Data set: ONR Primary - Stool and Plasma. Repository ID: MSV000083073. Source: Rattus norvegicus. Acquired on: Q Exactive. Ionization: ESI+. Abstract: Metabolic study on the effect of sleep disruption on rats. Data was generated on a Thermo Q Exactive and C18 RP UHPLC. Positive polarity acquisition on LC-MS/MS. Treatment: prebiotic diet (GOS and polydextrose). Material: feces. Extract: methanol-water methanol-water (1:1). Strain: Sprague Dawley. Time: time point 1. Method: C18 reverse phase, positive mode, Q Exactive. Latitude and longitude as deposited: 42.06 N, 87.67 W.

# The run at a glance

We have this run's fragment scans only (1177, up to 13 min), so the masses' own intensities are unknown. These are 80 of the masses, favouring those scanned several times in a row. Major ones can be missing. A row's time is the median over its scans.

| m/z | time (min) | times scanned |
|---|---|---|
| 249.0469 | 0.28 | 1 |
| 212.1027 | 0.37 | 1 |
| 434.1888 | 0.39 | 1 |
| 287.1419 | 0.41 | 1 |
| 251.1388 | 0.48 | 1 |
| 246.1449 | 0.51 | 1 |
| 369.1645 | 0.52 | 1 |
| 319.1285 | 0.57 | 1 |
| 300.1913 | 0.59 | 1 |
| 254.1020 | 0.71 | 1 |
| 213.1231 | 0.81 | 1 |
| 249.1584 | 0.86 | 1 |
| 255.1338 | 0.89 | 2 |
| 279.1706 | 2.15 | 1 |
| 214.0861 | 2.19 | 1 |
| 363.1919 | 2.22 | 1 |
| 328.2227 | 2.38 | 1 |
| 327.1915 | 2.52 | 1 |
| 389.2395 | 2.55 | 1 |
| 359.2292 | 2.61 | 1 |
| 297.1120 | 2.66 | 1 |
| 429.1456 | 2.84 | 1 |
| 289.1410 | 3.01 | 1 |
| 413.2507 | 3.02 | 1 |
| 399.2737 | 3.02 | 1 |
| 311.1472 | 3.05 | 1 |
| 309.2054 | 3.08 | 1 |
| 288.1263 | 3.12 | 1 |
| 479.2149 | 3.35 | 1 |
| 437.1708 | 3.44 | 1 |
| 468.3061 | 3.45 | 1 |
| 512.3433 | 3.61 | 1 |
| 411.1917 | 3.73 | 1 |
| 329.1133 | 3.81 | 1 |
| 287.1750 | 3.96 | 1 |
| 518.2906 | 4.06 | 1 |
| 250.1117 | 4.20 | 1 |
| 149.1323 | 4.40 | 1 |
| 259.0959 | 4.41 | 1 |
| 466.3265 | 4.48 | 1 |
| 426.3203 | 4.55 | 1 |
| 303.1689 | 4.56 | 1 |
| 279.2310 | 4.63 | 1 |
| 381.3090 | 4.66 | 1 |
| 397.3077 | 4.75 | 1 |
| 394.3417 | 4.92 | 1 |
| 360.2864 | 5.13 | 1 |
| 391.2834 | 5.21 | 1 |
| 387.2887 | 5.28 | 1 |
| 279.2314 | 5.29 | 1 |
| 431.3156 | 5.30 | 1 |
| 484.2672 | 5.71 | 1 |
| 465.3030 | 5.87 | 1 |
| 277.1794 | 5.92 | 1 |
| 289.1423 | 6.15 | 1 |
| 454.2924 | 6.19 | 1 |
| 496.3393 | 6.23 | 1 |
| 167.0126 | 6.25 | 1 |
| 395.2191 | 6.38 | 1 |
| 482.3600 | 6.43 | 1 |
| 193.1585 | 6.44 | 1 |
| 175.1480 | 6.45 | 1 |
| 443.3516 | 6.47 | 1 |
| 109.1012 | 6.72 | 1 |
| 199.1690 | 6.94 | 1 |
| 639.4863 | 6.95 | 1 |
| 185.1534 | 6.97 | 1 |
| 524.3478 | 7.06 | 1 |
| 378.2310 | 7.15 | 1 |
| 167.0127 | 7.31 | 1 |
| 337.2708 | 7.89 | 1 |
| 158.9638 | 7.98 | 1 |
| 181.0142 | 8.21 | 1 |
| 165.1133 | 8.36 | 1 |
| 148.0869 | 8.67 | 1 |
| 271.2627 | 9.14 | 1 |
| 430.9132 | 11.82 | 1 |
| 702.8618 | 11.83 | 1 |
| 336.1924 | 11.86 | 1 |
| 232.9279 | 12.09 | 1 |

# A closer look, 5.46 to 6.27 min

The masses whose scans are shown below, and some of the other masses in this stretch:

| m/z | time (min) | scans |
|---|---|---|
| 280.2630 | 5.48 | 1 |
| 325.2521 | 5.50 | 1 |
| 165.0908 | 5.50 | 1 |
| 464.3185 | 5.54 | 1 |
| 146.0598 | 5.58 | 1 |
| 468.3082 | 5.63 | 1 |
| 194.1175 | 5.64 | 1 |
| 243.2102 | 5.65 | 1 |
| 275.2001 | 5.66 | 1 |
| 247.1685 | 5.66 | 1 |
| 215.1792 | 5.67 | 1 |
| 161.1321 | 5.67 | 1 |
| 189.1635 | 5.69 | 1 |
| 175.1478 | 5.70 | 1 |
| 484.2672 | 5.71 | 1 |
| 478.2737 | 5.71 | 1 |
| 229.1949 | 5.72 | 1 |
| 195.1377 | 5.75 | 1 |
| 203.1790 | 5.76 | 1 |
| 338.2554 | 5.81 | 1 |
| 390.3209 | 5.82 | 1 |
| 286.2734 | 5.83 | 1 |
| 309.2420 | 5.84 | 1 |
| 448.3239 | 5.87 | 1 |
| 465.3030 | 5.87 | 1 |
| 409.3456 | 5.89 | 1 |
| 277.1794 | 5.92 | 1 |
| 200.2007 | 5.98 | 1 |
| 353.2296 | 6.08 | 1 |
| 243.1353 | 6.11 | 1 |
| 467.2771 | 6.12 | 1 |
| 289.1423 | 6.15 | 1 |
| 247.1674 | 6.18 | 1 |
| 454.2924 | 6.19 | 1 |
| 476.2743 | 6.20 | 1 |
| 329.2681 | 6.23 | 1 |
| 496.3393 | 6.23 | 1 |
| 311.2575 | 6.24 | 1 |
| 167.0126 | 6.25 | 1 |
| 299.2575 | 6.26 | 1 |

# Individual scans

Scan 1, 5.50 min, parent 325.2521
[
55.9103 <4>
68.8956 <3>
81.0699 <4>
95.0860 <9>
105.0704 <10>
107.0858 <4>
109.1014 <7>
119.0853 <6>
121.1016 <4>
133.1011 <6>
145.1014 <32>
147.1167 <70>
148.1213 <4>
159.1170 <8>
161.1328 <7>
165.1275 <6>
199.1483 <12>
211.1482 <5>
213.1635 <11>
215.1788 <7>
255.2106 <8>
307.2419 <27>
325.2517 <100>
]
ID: Composition C23H33O+; not identified further. Estimated probability 0.99.
Peak formulas, by exact mass: 325.2517 = precursor | 307.2419 = C23H31+ (H2O lost) | 255.2106 = C19H27+ (C4H6O lost) | 215.1788 = C16H23+ (C7H10O lost) | 213.1635 = C16H21+ (C7H12O lost) | 211.1482 = C16H19+ (C7H14O lost) | 199.1483 = C15H19+ (C8H14O lost) | 165.1275 = C11H17O+ (C12H16 lost) | 161.1328 = C12H17+ (C11H16O lost) | 159.1170 = C12H15+ (C11H18O lost) | 147.1167 = C11H15+ (C12H18O lost) | 145.1014 = C11H13+ (C12H20O lost) | 133.1011 = C10H13+ (C13H20O lost) | 121.1016 = C9H13+ | 119.0853 = C9H11+ | 109.1014 = C8H13+ | 107.0858 = C8H11+ | 105.0704 = C8H9+ | 95.0860 = C7H11+ | 81.0699 = C6H9+

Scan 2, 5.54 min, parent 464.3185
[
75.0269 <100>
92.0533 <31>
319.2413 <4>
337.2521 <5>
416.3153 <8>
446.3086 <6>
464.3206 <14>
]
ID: Level 3: related to the [M+H]+ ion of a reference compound, CSCCNC1CCC2(C)C(C1)CC(O)C1C2CC(O)C2(C)C(C(C)CCC(=O)O)CCC12, with -H2O (-18.0106 Da). Ion formula C27H46NO3S+. Treat the relationship as a lead only.
Peak formulas, by exact mass: 464.3206 = precursor | 446.3086 = C27H44NO2S+ (H2O lost) | 337.2521 = C24H33O+ | 319.2413 = C24H31+ | 92.0533 = C3H10NS+ | 75.0269 = C3H7S+

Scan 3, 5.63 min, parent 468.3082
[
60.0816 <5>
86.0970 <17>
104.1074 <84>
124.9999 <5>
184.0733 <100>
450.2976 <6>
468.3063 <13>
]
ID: Lipid: LPC 14:0 (C22H46NO7P, [M+H]+).
Peak formulas, by exact mass: 468.3063 = precursor | 450.2976 = C22H45NO6P+ (H2O lost) | 184.0733 = C5H15NO4P+ | 124.9999 = C2H6O4P+ | 104.1074 = C5H14NO+ | 86.0970 = C5H12N+ | 60.0816 = C3H10N+

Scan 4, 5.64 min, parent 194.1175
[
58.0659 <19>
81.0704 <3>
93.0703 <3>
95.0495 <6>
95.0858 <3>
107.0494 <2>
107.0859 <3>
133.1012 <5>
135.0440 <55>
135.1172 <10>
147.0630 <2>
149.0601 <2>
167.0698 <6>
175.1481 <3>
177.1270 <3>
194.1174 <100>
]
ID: Composition C11H16NO2+; not identified further. Estimated probability 1.00.
Peak formulas, by exact mass: 194.1174 = precursor | 135.1172 = C10H15+ (CHNO2 lost) | 135.0440 = C8H7O2+ (C3H9N lost) | 133.1012 = C10H13+ (CH3NO2 lost) | 107.0859 = C8H11+ (C3H5NO2 lost) | 95.0858 = C7H11+ (C4H5NO2 lost) | 95.0495 = C6H7O+ (C5H9NO lost) | 93.0703 = C7H9+ (C4H7NO2 lost) | 81.0704 = C6H9+ (C5H7NO2 lost) | 58.0659 = C3H8N+ (C8H8O2 lost)

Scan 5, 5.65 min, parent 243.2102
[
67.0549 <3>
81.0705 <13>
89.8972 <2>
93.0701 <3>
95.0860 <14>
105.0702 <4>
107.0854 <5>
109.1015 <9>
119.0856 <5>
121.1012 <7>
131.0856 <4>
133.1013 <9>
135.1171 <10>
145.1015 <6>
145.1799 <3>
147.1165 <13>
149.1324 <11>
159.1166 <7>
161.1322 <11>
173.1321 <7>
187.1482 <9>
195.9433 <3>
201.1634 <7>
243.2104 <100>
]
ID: Composition C18H27+; not identified further. Estimated probability 1.00.
Peak formulas, by exact mass: 243.2104 = precursor | 201.1634 = C15H21+ (C3H6 lost) | 187.1482 = C14H19+ (C4H8 lost) | 173.1321 = C13H17+ (C5H10 lost) | 161.1322 = C12H17+ (C6H10 lost) | 159.1166 = C12H15+ (C6H12 lost) | 149.1324 = C11H17+ (C7H10 lost) | 147.1165 = C11H15+ (C7H12 lost) | 145.1015 = C11H13+ (C7H14 lost) | 135.1171 = C10H15+ (C8H12 lost) | 133.1013 = C10H13+ (C8H14 lost) | 131.0856 = C10H11+ (C8H16 lost) | 121.1012 = C9H13+ (C9H14 lost) | 119.0856 = C9H11+ (C9H16 lost) | 109.1015 = C8H13+ (C10H14 lost) | 107.0854 = C8H11+ (C10H16 lost) | 105.0702 = C8H9+ (C10H18 lost) | 95.0860 = C7H11+ (C11H16 lost) | 93.0701 = C7H9+ (C11H18 lost) | 81.0705 = C6H9+ (C12H18 lost) | 67.0549 = C5H7+ (C13H20 lost)

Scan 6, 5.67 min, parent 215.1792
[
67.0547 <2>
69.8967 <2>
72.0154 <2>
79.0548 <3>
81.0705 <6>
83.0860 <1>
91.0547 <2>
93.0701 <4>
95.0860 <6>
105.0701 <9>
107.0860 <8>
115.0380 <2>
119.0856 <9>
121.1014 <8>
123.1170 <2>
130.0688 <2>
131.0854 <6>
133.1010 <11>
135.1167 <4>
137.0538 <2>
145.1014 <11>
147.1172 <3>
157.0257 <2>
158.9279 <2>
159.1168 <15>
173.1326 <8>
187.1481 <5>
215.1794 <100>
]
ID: Composition C16H23+; not identified further. Estimated probability 1.00.
Peak formulas, by exact mass: 215.1794 = precursor | 187.1481 = C14H19+ (C2H4 lost) | 173.1326 = C13H17+ (C3H6 lost) | 159.1168 = C12H15+ (C4H8 lost) | 147.1172 = C11H15+ (C5H8 lost) | 145.1014 = C11H13+ (C5H10 lost) | 135.1167 = C10H15+ (C6H8 lost) | 133.1010 = C10H13+ (C6H10 lost) | 131.0854 = C10H11+ (C6H12 lost) | 123.1170 = C9H15+ (C7H8 lost) | 121.1014 = C9H13+ (C7H10 lost) | 119.0856 = C9H11+ (C7H12 lost) | 107.0860 = C8H11+ (C8H12 lost) | 105.0701 = C8H9+ (C8H14 lost) | 95.0860 = C7H11+ (C9H12 lost) | 93.0701 = C7H9+ (C9H14 lost) | 91.0547 = C7H7+ (C9H16 lost) | 83.0860 = C6H11+ (C10H12 lost) | 81.0705 = C6H9+ (C10H14 lost) | 79.0548 = C6H7+ (C10H16 lost) | 67.0547 = C5H7+ (C11H16 lost)

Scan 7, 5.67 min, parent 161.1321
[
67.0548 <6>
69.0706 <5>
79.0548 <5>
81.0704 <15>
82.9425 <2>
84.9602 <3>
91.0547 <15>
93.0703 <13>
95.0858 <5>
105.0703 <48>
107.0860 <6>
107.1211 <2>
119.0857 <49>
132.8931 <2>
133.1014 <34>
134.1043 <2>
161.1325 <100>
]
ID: Composition C12H17+; not identified further. Estimated probability 0.99.
Peak formulas, by exact mass: 161.1325 = precursor | 133.1014 = C10H13+ (C2H4 lost) | 119.0857 = C9H11+ (C3H6 lost) | 107.0860 = C8H11+ (C4H6 lost) | 105.0703 = C8H9+ (C4H8 lost) | 95.0858 = C7H11+ (C5H6 lost) | 93.0703 = C7H9+ (C5H8 lost) | 91.0547 = C7H7+ (C5H10 lost) | 81.0704 = C6H9+ (C6H8 lost) | 79.0548 = C6H7+ (C6H10 lost) | 69.0706 = C5H9+ (C7H8 lost) | 67.0548 = C5H7+ (C7H10 lost)

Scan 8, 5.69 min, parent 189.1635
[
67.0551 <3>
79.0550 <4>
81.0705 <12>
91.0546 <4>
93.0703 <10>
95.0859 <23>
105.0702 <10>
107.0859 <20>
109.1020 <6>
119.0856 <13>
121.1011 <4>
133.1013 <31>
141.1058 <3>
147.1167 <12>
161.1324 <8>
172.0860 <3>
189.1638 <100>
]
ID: Composition C14H21+; not identified further. Estimated probability 1.00.
Peak formulas, by exact mass: 189.1638 = precursor | 161.1324 = C12H17+ (C2H4 lost) | 147.1167 = C11H15+ (C3H6 lost) | 133.1013 = C10H13+ (C4H8 lost) | 121.1011 = C9H13+ (C5H8 lost) | 119.0856 = C9H11+ (C5H10 lost) | 109.1020 = C8H13+ (C6H8 lost) | 107.0859 = C8H11+ (C6H10 lost) | 105.0702 = C8H9+ (C6H12 lost) | 95.0859 = C7H11+ (C7H10 lost) | 93.0703 = C7H9+ (C7H12 lost) | 91.0546 = C7H7+ (C7H14 lost) | 81.0705 = C6H9+ (C8H12 lost) | 79.0550 = C6H7+ (C8H14 lost) | 67.0551 = C5H7+ (C9H14 lost)

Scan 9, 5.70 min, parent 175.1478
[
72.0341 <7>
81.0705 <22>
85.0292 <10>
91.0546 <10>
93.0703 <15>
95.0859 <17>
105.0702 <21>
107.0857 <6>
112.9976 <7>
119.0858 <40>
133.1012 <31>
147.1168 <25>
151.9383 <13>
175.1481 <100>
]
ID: Composition C13H19+; not identified further. Estimated probability 1.00.
Peak formulas, by exact mass: 175.1481 = precursor | 147.1168 = C11H15+ (C2H4 lost) | 133.1012 = C10H13+ (C3H6 lost) | 119.0858 = C9H11+ (C4H8 lost) | 107.0857 = C8H11+ (C5H8 lost) | 105.0702 = C8H9+ (C5H10 lost) | 95.0859 = C7H11+ (C6H8 lost) | 93.0703 = C7H9+ (C6H10 lost) | 91.0546 = C7H7+ (C6H12 lost) | 81.0705 = C6H9+ (C7H10 lost)

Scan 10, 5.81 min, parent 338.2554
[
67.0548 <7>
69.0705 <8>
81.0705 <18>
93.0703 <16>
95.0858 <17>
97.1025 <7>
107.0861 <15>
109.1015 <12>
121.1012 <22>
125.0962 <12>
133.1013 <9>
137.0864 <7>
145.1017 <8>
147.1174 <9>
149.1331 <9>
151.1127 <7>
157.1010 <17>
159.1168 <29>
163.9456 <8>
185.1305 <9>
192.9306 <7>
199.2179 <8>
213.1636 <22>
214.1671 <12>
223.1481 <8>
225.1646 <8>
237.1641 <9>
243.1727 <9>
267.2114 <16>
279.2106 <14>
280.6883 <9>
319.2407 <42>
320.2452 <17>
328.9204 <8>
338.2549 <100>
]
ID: Tentative composition C24H33O+. What was isolated is the M+1 isotope of that ion. Estimated probability 0.61.

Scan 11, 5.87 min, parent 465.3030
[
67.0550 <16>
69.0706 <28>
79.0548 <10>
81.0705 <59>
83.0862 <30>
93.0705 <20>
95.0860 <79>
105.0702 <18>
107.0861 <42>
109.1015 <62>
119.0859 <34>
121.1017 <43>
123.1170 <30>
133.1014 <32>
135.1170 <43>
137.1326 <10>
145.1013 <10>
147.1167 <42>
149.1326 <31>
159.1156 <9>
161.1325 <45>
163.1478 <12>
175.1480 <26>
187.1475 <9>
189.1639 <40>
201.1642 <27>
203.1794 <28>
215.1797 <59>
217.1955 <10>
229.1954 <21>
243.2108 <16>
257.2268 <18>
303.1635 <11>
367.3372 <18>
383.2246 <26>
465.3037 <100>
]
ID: Ion C27H45O4S+, likely [M+H-2H2O]+ of C27H48O6S; structure open. Estimated probability 0.89.
Peak formulas, by exact mass: 465.3037 = precursor | 383.2246 = C21H35O4S+ (C6H10 lost) | 367.3372 = C27H43+ (H2O4S lost) | 303.1635 = C15H27O4S+ (C12H18 lost) | 257.2268 = C19H29+ | 243.2108 = C18H27+ | 229.1954 = C17H25+ | 217.1955 = C16H25+ | 215.1797 = C16H23+ | 203.1794 = C15H23+ | 201.1642 = C15H21+ | 189.1639 = C14H21+ | 187.1475 = C14H19+ | 175.1480 = C13H19+ | 163.1478 = C12H19+ | 161.1325 = C12H17+ | 149.1326 = C11H17+ | 147.1167 = C11H15+ | 145.1013 = C11H13+ | 137.1326 = C10H17+ | 135.1170 = C10H15+ | 133.1014 = C10H13+ | 123.1170 = C9H15+ | 121.1017 = C9H13+ | 119.0859 = C9H11+ | 109.1015 = C8H13+ | 107.0861 = C8H11+ | 105.0702 = C8H9+ | 95.0860 = C7H11+ | 93.0705 = C7H9+ | 83.0862 = C6H11+ | 81.0705 = C6H9+ | 79.0548 = C6H7+ | 69.0706 = C5H9+ | 67.0550 = C5H7+
Ranked candidates: CC(CCCC(C)C1CCC2C3C(O)CC4CC(O)CCC4(C)C3CCC12C)COS(=O)(=O)O as [M+H-2H2O]+ (in silico): 0.10 | CC(C)=CCCC(C)C1CCC2C3CC=C4CC(OS(=O)(=O)O)CCC4(C)C3CCC12C as [M+H]+: 0.07 | CC(C)C(CCC(C)C1CCC2C3C(O)CC4CC(O)CCC4(C)C3CCC12C)OS(=O)(=O)O as [M+H-2H2O]+: 0.05 | other: 0.78

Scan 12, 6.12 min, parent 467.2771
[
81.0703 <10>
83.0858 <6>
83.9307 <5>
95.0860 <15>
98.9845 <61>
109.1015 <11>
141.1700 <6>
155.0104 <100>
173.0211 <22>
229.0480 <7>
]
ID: Composition C22H44O8P+; not identified further. Estimated probability 0.99. Likely class: Glycerophospholipids.
Peak formulas, by exact mass: 229.0480 = C6H14O7P+ | 173.0211 = C3H10O6P+ | 155.0104 = C3H8O5P+ | 109.1015 = C8H13+ | 98.9845 = H4O4P+ | 95.0860 = C7H11+ | 83.0858 = C6H11+ | 81.0703 = C6H9+

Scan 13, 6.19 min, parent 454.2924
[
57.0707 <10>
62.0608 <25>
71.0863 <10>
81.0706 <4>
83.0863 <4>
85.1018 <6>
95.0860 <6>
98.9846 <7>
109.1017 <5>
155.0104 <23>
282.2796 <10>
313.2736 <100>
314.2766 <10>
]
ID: lysophosphatidylethanolamine; LPE 16:0; C21H44NO7P; [M+H]+.
Peak formulas, by exact mass: 313.2736 = C19H37O3+ (C2H8NO4P lost) | 282.2796 = C18H36NO+ (C3H9O6P lost) | 155.0104 = C3H8O5P+ | 109.1017 = C8H13+ | 98.9846 = H4O4P+ | 95.0860 = C7H11+ | 85.1018 = C6H13+ | 81.0706 = C6H9+ | 71.0863 = C5H11+ | 62.0608 = C2H8NO+ | 57.0707 = C4H9+

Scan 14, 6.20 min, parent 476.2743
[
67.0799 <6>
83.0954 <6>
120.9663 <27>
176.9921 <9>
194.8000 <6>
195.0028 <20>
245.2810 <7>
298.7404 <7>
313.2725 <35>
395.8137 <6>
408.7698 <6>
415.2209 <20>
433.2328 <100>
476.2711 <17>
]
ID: Appears at about the same time as scan 13, and together they fit one molecule, C21H44NO7P, as [M+H]+ there and [M+Na]+ here. LPE 16:0, C21H44NO7P, [M+Na]+ (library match). The spectrum gives chain length, not branching or attachment site.
Peak formulas, by exact mass: 476.2711 = precursor | 433.2328 = C19H39NaO7P+ (C2H5N lost) | 415.2209 = C19H37NaO6P+ (C2H7NO lost) | 195.0028 = C3H9NaO6P+ | 176.9921 = C3H7NaO5P+

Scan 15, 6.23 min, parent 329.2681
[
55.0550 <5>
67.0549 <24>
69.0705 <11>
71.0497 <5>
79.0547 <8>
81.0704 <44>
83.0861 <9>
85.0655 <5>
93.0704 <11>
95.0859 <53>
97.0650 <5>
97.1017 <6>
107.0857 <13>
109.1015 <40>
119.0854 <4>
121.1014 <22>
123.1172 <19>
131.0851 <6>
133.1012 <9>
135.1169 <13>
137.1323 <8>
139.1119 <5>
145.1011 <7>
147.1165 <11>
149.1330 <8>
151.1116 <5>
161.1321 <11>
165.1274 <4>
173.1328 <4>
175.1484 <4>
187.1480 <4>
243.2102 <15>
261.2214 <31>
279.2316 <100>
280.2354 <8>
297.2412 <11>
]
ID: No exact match. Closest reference: 8-hydroxy-8-(3-octyloxiran-2-yl)octanoic acid, CCCCCCCCC1OC1C(O)CCCCCCC(=O)O ([M+H]+ 315.2530), shifted by +14.0157 (+CH2). Likely C19H36O4, observed as [M+H]+. Treat the relationship as a lead only.
Peak formulas, by exact mass: 279.2316 = C18H31O2+ | 261.2214 = C18H29O+ | 243.2102 = C18H27+ | 175.1484 = C13H19+ | 173.1328 = C13H17+ | 161.1321 = C12H17+ | 151.1116 = C10H15O+ | 149.1330 = C11H17+ | 147.1165 = C11H15+ | 145.1011 = C11H13+ | 137.1323 = C10H17+ (C9H20O4 lost) | 135.1169 = C10H15+ | 133.1012 = C10H13+ | 131.0851 = C10H11+ | 123.1172 = C9H15+ | 121.1014 = C9H13+ | 119.0854 = C9H11+ | 109.1015 = C8H13+ | 107.0857 = C8H11+ | 97.1017 = C7H13+ | 97.0650 = C6H9O+ | 95.0859 = C7H11+ | 93.0704 = C7H9+ | 85.0655 = C5H9O+ | 83.0861 = C6H11+ | 81.0704 = C6H9+ | 79.0547 = C6H7+

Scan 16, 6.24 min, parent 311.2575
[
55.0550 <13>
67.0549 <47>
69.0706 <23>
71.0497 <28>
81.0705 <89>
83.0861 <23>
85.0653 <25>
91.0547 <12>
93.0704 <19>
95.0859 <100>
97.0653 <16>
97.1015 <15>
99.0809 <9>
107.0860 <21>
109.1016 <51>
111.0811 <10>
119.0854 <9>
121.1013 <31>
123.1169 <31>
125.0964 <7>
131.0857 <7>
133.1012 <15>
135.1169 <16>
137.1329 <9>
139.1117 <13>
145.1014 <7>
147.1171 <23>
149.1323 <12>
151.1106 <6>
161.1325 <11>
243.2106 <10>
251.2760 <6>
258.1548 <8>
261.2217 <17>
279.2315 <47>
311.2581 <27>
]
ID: Elutes with scan 15, and together they fit one molecule, C19H36O4, as [M+H]+ there and [M+H-H2O]+ here. That would make the ion C19H35O3+.
Peak formulas, by exact mass: 311.2581 = precursor | 279.2315 = C18H31O2+ (CH4O lost) | 261.2217 = C18H29O+ | 243.2106 = C18H27+ | 161.1325 = C12H17+ | 149.1323 = C11H17+ (C8H18O3 lost) | 147.1171 = C11H15+ | 145.1014 = C11H13+ | 139.1117 = C9H15O+ (C10H20O2 lost) | 137.1329 = C10H17+ (C9H18O3 lost) | 135.1169 = C10H15+ (C9H20O3 lost) | 133.1012 = C10H13+ | 131.0857 = C10H11+ | 125.0964 = C8H13O+ (C11H22O2 lost) | 123.1169 = C9H15+ (C10H20O3 lost) | 121.1013 = C9H13+ (C10H22O3 lost) | 119.0854 = C9H11+ | 111.0811 = C7H11O+ | 109.1016 = C8H13+ | 107.0860 = C8H11+ | 99.0809 = C6H11O+ | 97.1015 = C7H13+ | 97.0653 = C6H9O+ | 95.0859 = C7H11+ | 93.0704 = C7H9+ | 91.0547 = C7H7+ | 85.0653 = C5H9O+ | 83.0861 = C6H11+ | 81.0705 = C6H9+ | 71.0497 = C4H7O+ | 69.0706 = C5H9+ | 67.0549 = C5H7+ | 55.0550 = C4H7+

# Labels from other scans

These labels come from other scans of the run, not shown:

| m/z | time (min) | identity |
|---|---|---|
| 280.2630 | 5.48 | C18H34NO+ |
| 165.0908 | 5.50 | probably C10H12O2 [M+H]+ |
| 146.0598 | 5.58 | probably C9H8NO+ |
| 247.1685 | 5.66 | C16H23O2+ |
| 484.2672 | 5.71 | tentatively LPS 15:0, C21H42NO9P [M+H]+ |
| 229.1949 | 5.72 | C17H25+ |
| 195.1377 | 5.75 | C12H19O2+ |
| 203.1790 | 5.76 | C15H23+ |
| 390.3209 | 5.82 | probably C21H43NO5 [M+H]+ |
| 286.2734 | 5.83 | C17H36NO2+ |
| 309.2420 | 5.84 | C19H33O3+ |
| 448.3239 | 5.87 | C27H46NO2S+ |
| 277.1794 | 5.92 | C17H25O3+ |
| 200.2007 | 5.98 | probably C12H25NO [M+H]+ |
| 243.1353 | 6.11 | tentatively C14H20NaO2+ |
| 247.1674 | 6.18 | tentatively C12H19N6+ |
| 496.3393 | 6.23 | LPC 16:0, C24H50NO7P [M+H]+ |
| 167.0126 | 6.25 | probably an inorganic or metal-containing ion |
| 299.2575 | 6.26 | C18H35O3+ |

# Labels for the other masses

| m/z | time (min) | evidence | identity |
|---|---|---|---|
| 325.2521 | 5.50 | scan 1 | C23H33O+ |
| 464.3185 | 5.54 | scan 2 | C27H46NO3S+ |
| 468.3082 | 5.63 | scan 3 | LPC 14:0, C22H46NO7P [M+H]+ |
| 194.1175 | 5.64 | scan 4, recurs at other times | C11H16NO2+ (perhaps background, or a peak's tail) |
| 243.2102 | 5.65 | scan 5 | C18H27+ |
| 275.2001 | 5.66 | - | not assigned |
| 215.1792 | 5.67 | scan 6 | C16H23+ |
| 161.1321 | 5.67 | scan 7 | C12H17+ |
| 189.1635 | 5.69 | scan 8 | C14H21+ |
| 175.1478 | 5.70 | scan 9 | C13H19+ |
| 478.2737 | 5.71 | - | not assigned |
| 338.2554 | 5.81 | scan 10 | perhaps an isotope peak of C24H33O+ |
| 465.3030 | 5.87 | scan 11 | probably C27H48O6S [M+H-2H2O]+ |
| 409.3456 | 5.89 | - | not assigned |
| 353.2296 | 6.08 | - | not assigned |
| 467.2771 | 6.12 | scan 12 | C22H44O8P+ |
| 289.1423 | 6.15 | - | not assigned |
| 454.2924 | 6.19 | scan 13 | LPE 16:0, C21H44NO7P [M+H]+ |
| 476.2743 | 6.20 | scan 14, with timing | probably [M+Na]+ of the molecule that gives 454.2924 (LPE 16:0) |
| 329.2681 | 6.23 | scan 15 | probably C19H36O4 [M+H]+ |
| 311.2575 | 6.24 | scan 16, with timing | probably [M+H-H2O]+ of the molecule that gives 329.2681 (C19H36O4) |

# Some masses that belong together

- At 6.19 min, 2 masses probably come from one molecule, LPE 16:0 (C21H44NO7P): 454.2924 [M+H]+ and 476.2743 [M+Na]+.
- At 6.23 min, 2 masses probably come from one molecule, C19H36O4: 329.2681 [M+H]+ and 311.2575 [M+H-H2O]+.